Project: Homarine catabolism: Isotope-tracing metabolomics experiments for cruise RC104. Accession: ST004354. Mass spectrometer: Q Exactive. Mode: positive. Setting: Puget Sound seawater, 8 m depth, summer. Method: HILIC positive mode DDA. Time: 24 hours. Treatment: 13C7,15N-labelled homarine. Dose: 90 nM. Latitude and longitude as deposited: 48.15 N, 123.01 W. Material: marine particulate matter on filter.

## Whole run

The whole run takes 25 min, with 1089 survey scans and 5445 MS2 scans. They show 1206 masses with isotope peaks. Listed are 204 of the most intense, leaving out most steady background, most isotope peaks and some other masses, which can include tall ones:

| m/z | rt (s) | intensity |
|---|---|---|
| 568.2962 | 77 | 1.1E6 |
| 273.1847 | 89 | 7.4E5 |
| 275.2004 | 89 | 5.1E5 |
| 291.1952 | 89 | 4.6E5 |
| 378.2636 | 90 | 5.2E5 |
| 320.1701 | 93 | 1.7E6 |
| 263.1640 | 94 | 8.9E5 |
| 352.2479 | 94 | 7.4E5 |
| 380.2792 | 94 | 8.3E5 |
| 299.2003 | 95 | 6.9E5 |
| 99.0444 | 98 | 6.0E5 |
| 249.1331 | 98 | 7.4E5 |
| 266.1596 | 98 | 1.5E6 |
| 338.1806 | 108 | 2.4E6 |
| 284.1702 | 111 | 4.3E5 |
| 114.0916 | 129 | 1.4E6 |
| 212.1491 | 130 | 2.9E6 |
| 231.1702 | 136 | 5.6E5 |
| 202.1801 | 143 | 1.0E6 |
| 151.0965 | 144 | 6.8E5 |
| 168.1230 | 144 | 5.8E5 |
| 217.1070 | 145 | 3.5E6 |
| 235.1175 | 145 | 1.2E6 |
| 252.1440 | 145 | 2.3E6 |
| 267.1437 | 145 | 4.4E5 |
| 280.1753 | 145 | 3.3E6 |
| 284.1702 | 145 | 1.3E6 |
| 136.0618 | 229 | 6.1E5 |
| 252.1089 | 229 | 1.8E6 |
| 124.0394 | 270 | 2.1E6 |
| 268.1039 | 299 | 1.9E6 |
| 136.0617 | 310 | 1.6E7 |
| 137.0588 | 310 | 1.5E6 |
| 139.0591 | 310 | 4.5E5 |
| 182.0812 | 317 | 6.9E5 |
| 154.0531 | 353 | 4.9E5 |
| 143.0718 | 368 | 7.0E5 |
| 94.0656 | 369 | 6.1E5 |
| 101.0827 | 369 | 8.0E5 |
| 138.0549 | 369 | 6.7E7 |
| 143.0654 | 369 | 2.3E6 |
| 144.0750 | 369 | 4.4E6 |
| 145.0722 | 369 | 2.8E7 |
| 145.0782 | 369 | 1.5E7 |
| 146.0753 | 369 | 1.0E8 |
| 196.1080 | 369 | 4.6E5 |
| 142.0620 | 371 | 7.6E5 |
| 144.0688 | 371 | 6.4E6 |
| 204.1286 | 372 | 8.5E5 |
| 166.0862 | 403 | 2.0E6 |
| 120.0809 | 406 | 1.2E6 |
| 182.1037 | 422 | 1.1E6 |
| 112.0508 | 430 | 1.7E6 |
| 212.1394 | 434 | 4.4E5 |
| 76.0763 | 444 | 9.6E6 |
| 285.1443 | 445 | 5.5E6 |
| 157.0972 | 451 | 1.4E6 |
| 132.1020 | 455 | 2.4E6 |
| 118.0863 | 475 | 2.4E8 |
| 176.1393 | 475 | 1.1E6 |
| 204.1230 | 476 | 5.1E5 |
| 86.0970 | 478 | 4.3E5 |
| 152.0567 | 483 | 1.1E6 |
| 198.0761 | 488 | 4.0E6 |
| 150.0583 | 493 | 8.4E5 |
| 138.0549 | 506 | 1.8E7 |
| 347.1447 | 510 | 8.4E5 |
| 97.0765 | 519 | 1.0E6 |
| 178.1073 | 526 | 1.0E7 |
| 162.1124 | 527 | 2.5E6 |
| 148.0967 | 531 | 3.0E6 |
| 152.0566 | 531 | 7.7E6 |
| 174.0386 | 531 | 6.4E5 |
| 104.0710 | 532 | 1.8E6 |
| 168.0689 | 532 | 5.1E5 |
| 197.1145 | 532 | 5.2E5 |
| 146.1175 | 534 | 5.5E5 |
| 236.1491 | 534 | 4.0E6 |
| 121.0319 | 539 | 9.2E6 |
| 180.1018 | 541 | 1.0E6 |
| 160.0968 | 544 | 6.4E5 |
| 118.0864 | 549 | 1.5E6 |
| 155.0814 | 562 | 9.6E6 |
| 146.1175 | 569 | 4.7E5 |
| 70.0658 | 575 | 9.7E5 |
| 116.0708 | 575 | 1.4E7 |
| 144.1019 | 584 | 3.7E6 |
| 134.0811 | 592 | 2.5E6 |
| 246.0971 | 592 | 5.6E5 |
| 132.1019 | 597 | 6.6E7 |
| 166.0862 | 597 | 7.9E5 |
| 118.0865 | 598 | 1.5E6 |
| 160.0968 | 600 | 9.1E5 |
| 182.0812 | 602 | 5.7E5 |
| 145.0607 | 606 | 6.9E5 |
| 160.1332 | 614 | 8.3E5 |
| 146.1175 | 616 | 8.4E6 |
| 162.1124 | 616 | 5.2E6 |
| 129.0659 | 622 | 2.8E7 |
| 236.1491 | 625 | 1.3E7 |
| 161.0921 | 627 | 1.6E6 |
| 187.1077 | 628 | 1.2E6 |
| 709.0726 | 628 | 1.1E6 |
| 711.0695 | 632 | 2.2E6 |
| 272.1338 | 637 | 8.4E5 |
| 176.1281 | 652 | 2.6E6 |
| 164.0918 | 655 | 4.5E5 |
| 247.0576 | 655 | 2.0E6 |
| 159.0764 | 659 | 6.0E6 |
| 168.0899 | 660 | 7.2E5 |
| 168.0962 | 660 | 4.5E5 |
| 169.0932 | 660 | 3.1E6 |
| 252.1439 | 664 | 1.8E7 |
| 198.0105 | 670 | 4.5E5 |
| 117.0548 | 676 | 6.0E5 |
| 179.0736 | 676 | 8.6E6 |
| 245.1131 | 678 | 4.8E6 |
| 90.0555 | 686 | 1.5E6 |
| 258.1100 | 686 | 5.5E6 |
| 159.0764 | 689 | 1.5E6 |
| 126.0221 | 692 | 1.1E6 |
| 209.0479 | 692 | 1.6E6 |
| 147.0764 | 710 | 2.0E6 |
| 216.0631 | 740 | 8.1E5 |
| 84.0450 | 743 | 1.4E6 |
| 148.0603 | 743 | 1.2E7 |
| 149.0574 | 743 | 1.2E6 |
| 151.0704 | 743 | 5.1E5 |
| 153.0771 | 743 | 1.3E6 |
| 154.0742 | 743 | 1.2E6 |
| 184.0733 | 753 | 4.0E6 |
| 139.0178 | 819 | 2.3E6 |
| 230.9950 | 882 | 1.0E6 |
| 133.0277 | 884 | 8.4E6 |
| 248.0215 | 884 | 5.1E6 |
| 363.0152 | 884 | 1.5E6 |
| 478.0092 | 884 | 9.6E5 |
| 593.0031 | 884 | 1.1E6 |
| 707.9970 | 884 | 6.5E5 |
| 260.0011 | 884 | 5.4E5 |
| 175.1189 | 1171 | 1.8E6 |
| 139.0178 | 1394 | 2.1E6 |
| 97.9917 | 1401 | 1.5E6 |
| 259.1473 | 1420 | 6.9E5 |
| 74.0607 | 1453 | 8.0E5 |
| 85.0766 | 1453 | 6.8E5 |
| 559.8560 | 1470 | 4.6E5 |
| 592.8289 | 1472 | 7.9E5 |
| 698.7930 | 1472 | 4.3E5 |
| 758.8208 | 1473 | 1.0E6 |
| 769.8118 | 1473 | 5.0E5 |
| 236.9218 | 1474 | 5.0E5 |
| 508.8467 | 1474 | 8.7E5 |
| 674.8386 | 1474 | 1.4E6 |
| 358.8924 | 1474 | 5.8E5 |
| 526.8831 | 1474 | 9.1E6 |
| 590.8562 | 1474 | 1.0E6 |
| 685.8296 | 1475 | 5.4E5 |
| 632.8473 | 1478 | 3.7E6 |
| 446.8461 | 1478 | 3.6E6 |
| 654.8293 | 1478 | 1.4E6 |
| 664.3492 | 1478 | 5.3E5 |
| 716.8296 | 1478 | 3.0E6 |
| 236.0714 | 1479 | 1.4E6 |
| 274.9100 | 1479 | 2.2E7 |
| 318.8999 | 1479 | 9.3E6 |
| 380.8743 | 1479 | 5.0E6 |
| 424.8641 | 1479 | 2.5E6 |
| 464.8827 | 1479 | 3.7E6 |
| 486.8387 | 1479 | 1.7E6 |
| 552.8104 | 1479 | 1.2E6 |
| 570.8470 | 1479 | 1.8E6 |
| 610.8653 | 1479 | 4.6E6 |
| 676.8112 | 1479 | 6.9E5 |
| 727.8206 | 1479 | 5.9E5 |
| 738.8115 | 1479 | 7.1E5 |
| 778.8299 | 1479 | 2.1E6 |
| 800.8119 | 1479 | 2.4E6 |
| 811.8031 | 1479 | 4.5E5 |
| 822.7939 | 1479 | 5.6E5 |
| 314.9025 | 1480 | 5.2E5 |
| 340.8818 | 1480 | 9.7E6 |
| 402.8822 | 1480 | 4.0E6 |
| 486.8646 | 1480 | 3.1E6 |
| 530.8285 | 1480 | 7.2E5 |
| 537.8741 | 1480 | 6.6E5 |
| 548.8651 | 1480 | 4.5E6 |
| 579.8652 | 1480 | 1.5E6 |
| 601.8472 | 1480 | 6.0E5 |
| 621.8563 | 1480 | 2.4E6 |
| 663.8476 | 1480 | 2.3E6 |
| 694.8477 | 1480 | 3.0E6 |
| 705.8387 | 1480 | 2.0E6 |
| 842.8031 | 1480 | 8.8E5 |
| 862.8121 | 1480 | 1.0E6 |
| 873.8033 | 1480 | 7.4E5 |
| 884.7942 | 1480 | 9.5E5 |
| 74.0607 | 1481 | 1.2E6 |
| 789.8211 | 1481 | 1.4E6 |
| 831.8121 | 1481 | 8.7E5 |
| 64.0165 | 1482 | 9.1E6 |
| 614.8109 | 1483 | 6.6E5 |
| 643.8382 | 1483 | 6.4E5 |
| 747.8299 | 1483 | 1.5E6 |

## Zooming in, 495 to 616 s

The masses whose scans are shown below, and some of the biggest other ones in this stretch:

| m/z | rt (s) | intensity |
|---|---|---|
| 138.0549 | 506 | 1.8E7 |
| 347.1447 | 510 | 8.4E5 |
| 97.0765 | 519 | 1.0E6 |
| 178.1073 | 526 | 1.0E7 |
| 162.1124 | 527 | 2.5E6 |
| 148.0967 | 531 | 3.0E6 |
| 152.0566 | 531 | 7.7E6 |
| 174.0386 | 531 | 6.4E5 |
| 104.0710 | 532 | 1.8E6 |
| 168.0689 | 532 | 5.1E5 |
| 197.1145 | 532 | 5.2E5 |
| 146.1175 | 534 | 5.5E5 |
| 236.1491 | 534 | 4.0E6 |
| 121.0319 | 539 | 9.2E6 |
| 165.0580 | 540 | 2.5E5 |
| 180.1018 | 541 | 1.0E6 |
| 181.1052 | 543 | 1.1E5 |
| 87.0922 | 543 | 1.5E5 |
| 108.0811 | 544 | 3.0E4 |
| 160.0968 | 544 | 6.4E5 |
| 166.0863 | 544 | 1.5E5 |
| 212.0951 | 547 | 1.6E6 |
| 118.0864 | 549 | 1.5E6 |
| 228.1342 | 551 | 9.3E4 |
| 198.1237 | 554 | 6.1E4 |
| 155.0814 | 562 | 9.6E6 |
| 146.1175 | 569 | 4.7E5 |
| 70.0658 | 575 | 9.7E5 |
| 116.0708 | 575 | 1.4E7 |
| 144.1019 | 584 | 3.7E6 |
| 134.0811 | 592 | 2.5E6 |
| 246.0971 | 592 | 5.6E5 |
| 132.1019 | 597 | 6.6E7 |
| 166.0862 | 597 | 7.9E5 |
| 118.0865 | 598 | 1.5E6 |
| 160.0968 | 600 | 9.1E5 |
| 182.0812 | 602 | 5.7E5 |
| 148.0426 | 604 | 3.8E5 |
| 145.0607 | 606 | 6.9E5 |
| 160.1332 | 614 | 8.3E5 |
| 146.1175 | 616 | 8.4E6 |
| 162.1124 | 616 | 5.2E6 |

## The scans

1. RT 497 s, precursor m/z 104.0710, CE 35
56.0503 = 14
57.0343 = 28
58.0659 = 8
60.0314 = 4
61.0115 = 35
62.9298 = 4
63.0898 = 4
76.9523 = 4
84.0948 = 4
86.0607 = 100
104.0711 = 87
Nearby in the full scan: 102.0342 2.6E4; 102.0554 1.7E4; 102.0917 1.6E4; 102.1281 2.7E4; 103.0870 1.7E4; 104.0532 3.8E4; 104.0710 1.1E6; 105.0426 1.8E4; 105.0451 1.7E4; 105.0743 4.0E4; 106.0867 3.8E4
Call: Tentatively 3-aminoisobutanoic acid, CC(CN)C(=O)O (C4H9NO2, [M+H]+). Confidence 0.60.
Annotated peaks:
  104.0711 precursor
  86.0607 C4H8NO+ (loss of H2O)
  58.0659 C3H8N+ (loss of CH2O2)
  57.0343 C3H5O+ (loss of CH5NO)
  56.0503 C3H6N+ (loss of CH4O2)
Structure candidates for C4H9NO2 [M+H]+, most likely first:
  0.60 3-aminoisobutanoic acid, CC(CN)C(=O)O
  0.40 not listed

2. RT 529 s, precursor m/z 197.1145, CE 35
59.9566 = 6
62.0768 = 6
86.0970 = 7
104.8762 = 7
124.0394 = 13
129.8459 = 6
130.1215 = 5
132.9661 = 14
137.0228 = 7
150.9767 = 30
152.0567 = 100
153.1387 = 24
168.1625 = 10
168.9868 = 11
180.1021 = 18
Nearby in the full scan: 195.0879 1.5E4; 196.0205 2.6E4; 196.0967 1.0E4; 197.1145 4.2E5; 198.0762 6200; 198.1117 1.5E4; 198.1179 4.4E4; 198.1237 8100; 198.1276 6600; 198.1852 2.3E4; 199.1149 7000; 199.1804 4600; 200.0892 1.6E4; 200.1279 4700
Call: Precursor loses C2H7N to 152.0567. Low-mass fragments fit 124.0394 C6H6NO2+.

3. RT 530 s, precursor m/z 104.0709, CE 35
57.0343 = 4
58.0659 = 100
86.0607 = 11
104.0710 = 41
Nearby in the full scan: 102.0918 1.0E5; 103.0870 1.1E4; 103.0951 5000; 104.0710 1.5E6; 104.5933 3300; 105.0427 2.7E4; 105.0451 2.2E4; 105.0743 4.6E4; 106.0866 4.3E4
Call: Tentatively 3-aminoisobutanoic acid, CC(CN)C(=O)O or a related isomer (C4H9NO2, [M+H]+). Confidence 0.58.
Annotated peaks:
  104.0710 precursor
  86.0607 C4H8NO+ (loss of H2O)
  58.0659 C3H8N+ (loss of CH2O2)
  57.0343 C3H5O+ (loss of CH5NO)
Structure candidates for C4H9NO2 [M+H]+, most likely first:
  0.35 3-aminoisobutanoic acid, CC(CN)C(=O)O
  0.65 not listed

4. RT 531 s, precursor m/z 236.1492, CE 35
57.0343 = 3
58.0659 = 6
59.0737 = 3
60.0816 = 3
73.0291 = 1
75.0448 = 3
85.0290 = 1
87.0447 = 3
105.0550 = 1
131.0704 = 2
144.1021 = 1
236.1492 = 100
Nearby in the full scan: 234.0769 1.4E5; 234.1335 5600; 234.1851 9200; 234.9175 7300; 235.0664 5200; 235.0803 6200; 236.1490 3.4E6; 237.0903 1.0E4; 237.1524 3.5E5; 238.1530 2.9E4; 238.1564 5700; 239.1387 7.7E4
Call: [M+H]+ of C10H21NO5, probably C[N+](C)(C)C(CCOCC(O)CO)C(=O)[O-]. Confidence 0.76. Class: Carboxylic acids and derivatives.
Annotated peaks:
  236.1492 precursor
  144.1021 C7H14NO2+ (*CCC(C(=O)[O-])[N+](C)(C)C)
  131.0704 C6H11O3+
  105.0550 C4H9O3+ (*COCC(O)CO)
  87.0447 C4H7O2+
  85.0290 C4H5O2+
  75.0448 C3H7O2+
  73.0291 C3H5O2+
  60.0816 C3H10N+ protonated trimethylamine
  58.0659 C3H8N+
  57.0343 C3H5O+
Structure candidates for C10H21NO5 [M+H]+, most likely first:
  0.76 C[N+](C)(C)C(CCOCC(O)CO)C(=O)[O-]
  0.24 not listed

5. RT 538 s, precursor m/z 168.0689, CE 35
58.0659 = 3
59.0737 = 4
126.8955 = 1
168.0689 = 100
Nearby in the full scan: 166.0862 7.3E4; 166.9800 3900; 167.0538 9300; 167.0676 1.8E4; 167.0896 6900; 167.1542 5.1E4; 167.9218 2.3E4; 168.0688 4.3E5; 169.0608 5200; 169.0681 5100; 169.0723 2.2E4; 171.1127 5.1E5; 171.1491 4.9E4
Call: Ion formula C5H14NO3S+; adduct and structure open. Confidence 0.97. Class: Organic sulfonic acids and derivatives. May be an in-source fragment.
Annotated peaks:
  168.0689 precursor
  58.0659 C3H8N+

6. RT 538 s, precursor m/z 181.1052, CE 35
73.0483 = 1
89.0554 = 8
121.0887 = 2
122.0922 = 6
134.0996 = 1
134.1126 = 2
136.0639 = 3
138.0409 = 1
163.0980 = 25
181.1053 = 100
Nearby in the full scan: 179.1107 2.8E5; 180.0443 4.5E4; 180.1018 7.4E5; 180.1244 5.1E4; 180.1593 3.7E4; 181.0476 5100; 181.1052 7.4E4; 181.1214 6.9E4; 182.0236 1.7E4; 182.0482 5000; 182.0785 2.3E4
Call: Ion formula C10H14NO2+; adduct and structure open. What was isolated is the M+1 isotope of that ion. The spectrum may be mixed.

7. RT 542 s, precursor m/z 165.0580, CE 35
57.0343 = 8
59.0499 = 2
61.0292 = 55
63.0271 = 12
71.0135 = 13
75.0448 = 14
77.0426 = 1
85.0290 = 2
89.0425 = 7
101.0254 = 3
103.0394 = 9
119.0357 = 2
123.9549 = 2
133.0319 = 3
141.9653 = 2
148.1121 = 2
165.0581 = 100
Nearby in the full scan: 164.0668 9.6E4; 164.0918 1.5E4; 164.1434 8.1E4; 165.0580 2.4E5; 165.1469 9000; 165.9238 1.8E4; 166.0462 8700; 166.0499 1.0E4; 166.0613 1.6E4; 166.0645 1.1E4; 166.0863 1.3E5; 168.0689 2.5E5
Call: C6H13O3S+; most likely C6H13O3S as [M]+. No structure assigned. Confidence 0.81.
Annotated peaks:
  165.0581 precursor
  133.0319 C5H9O2S+ (loss of CH4O)
  103.0394 C4H7O3+ (loss of C2H6S)
  89.0425 C4H9S+ (loss of C2H4O3)
  75.0448 C3H7O2+ (loss of C3H6OS)
  71.0135 C3H3O2+
  63.0271 C2H7S+
  61.0292 C2H5O2+
  57.0343 C3H5O+
Structure candidates for C6H13O3S [M]+, most likely first:
  0.19 3-di-methylsulfonio-2-methoxypropanoate, COC(C[S+](C)C)C(=O)O
  0.09 COC(=O)C(O)C[S+](C)C (in silico)
  0.72 not listed

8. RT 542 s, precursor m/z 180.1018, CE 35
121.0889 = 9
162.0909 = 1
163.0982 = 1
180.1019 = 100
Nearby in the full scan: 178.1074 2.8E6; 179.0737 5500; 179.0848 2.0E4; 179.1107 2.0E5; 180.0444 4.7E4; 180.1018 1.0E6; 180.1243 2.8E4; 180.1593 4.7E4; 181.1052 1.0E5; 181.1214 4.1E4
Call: Ion formula C10H14NO2+; adduct and structure open. Confidence 0.98.
Annotated peaks:
  180.1019 precursor
  162.0909 C10H12NO+ (loss of H2O)
  121.0889 C8H11N+•
Structure candidates for C10H13NO2 [M+H]+, most likely first:
  0.35 Sulcatin, Cc1cc[n+](C)cc1CCC(=O)[O-]
  0.65 not listed

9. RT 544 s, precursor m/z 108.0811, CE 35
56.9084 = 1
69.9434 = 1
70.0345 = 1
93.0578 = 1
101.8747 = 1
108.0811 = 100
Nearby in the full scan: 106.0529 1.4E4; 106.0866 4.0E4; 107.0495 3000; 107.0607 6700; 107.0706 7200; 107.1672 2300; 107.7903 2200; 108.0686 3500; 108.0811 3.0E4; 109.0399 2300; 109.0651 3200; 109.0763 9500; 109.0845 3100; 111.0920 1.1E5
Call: Tentative composition C7H10N+. This scan alone may not settle the call.

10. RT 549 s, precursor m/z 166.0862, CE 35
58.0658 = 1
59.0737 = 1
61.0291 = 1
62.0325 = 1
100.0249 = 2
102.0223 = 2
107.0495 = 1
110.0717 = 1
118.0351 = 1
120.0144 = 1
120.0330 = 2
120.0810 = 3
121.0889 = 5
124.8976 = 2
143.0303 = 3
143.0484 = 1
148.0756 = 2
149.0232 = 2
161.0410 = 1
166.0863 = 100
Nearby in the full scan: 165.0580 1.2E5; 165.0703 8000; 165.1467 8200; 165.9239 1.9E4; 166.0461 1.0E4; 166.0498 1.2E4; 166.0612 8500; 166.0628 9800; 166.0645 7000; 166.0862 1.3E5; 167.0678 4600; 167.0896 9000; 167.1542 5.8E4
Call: Ion formula C9H12NO2+; adduct and structure open.

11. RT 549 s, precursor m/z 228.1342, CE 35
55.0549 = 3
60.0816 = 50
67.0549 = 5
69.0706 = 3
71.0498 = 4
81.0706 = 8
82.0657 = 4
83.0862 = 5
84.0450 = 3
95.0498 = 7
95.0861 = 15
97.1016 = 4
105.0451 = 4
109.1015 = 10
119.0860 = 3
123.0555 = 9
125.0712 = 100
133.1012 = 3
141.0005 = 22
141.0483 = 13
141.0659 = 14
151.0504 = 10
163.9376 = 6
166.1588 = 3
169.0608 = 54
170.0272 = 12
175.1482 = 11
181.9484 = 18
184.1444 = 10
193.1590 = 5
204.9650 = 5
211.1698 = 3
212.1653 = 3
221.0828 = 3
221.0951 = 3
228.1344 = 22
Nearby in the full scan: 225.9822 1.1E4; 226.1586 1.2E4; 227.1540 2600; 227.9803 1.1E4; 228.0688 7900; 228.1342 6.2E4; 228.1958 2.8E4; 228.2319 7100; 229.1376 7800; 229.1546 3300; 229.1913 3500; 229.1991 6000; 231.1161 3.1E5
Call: Precursor loses CO2 to 184.1444, C3H9N to 169.0608. Low-mass fragments fit 169.0608 C7H9N2O3+, 141.0659 C6H9N2O2+, 125.0712 C6H9N2O+, 123.0555 C6H7N2O+, 95.0861 C7H11+, 95.0498 C6H7O+, 83.0862 C6H11+, 81.0706 C6H9+, 67.0549 C5H7+.

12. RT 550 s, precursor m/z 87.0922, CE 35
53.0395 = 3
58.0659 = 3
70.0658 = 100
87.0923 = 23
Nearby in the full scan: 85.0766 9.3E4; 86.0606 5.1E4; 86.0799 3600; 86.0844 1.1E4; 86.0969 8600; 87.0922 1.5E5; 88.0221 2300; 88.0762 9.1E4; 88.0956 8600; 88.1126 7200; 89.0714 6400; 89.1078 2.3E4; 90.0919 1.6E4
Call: C4H11N2+; most likely C4H10N2 as [M+H]+. No structure assigned. Confidence 0.85.
Annotated peaks:
  87.0923 precursor
  70.0658 C4H8N+ (loss of NH3)
Structure candidates for C4H10N2 [M+H]+, most likely first:
  0.11 2-methylprop-1-ene-1,1-diamine, CC(C)=C(N)N
  0.04 1-imino-2-methylpropan-2-amine, CC(C)(N)C=N
  0.04 but-3-ene-1,1-diamine, C=CCC(N)N
  0.04 2-(methylideneamino)propan-2-amine, C=NC(C)(C)N
  0.03 pyrrolidin-3-amine, NC1CCNC1
  0.74 not listed

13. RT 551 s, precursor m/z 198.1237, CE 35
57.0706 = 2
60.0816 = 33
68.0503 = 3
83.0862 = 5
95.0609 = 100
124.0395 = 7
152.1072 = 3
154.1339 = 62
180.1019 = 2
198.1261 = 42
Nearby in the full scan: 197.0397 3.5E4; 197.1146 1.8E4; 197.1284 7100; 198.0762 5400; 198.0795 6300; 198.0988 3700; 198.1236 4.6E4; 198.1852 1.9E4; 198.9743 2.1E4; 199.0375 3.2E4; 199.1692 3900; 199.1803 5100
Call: Tentatively Hercynine, C[N+](C)(C)C(Cc1cnc[nH]1)C(=O)[O-] (C9H15N3O2, [M+H]+). Confidence 0.70. Class: Carboxylic acids and derivatives. The spectrum may be mixed.
Annotated peaks:
  198.1261 precursor
  154.1339 C8H16N3+ (loss of CO2)
  124.0395 C6H6NO2+ (loss of C3H10N2)
  95.0609 C5H7N2+
  83.0862 C6H11+
  60.0816 C3H10N+
Structure candidates for C9H15N3O2 [M+H]+, most likely first:
  0.70 Hercynine, C[N+](C)(C)C(Cc1cnc[nH]1)C(=O)[O-]
  0.30 not listed

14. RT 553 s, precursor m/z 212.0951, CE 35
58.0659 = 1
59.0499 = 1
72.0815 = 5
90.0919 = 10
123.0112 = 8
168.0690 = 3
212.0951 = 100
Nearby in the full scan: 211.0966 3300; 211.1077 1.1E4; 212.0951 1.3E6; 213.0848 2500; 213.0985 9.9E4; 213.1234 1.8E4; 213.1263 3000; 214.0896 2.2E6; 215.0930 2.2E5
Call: Ion formula C7H18NO4S+; adduct and structure open. Confidence 1.00. Class: Organic sulfonic acids and derivatives.
Annotated peaks:
  212.0951 precursor
  168.0690 C5H14NO3S+ (loss of C2H4O)
  123.0112 C3H7O3S+ (loss of C4H11NO)
  90.0919 C4H12NO+
  72.0815 C4H10N+
  59.0499 C3H7O+
  58.0659 C3H8N+

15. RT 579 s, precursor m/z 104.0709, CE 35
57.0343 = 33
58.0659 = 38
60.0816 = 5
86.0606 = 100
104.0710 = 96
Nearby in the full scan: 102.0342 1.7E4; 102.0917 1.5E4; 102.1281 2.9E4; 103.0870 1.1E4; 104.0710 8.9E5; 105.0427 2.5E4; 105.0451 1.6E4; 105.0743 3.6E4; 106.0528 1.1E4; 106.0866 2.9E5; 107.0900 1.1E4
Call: [M+H]+ of C4H9NO2, probably 3-aminoisobutanoic acid, CC(CN)C(=O)O. Confidence 0.80.
Annotated peaks:
  104.0710 precursor
  86.0606 C4H8NO+ (loss of H2O)
  60.0816 C3H10N+ (loss of CO2)
  58.0659 C3H8N+ (loss of CH2O2)
  57.0343 C3H5O+ (loss of CH5NO)
Structure candidates for C4H9NO2 [M+H]+, most likely first:
  0.80 3-aminoisobutanoic acid, CC(CN)C(=O)O
  0.20 not listed

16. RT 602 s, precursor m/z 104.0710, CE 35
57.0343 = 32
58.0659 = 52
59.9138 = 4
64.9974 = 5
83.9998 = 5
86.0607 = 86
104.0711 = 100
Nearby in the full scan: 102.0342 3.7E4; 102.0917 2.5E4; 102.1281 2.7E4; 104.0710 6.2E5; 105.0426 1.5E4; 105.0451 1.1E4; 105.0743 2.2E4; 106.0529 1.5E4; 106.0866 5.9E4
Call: [M+H]+ of C4H9NO2, probably 3-aminoisobutanoic acid, CC(CN)C(=O)O. Confidence 0.79.
Annotated peaks:
  104.0711 precursor
  86.0607 C4H8NO+ (loss of H2O)
  58.0659 C3H8N+ (loss of CH2O2)
  57.0343 C3H5O+ (loss of CH5NO)
Structure candidates for C4H9NO2 [M+H]+, most likely first:
  0.79 3-aminoisobutanoic acid, CC(CN)C(=O)O
  0.21 not listed

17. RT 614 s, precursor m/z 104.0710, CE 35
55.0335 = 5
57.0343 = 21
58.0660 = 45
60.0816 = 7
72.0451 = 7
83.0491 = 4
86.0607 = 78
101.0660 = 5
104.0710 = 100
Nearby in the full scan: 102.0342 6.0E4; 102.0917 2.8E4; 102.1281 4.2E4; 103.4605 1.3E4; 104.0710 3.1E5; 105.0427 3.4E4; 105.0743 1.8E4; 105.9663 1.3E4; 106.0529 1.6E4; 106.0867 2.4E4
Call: [M+H]+ of C4H9NO2, probably 3-aminoisobutanoic acid, CC(CN)C(=O)O. Confidence 0.78.
Annotated peaks:
  104.0710 precursor
  86.0607 C4H8NO+ (loss of H2O)
  72.0451 C3H6NO+ (loss of CH4O)
  60.0816 C3H10N+ (loss of CO2)
  58.0660 C3H8N+ (loss of CH2O2)
  57.0343 C3H5O+ (loss of CH5NO)
Structure candidates for C4H9NO2 [M+H]+, most likely first:
  0.78 3-aminoisobutanoic acid, CC(CN)C(=O)O
  0.22 not listed

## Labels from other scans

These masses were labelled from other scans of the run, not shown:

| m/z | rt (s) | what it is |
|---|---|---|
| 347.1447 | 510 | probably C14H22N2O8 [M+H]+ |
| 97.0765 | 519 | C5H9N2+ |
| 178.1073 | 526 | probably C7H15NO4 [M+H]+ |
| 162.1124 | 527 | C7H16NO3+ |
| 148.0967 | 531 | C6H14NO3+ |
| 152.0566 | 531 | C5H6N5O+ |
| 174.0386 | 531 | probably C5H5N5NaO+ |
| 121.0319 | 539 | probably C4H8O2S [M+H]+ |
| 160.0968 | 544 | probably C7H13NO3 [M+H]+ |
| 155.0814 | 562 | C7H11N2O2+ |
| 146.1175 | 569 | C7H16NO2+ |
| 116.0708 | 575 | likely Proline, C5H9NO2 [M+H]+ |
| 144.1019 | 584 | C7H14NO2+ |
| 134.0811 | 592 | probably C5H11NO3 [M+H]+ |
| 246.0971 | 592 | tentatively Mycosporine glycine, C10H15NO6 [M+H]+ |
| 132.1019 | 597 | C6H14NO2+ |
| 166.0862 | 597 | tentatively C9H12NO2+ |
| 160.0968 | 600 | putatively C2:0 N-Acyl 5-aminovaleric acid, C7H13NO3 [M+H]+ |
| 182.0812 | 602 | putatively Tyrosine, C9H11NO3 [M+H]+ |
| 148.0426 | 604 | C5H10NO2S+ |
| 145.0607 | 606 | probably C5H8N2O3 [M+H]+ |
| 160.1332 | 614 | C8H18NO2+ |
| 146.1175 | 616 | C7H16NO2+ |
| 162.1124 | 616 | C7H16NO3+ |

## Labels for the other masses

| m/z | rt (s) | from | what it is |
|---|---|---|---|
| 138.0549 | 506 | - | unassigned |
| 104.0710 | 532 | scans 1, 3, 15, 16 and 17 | likely 3-aminoisobutanoic acid, C4H9NO2 [M+H]+ |
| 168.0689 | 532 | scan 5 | C5H14NO3S+ |
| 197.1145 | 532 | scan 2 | unassigned |
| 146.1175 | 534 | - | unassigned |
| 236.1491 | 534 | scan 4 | likely C[N+](C)(C)C(CCOCC(O)CO)C(=O)[O-], C10H21NO5 [M+H]+ |
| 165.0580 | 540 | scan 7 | probably C6H13O3S [M]+ |
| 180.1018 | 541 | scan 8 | C10H14NO2+ |
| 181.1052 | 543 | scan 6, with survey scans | probably an isotope peak of 180.1018 |
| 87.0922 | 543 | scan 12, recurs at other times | probably C4H10N2 [M+H]+ (perhaps background, or a peak's tail) |
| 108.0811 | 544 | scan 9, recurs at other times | tentatively C7H10N+ (perhaps background, or a peak's tail) |
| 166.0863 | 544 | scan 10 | probably C9H12NO2+ |
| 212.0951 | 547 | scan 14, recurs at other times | C7H18NO4S+ (perhaps background, or a peak's tail) |
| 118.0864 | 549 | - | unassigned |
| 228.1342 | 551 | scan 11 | unassigned |
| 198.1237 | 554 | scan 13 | tentatively Hercynine, C9H15N3O2 [M+H]+ (the spectrum may be mixed) |
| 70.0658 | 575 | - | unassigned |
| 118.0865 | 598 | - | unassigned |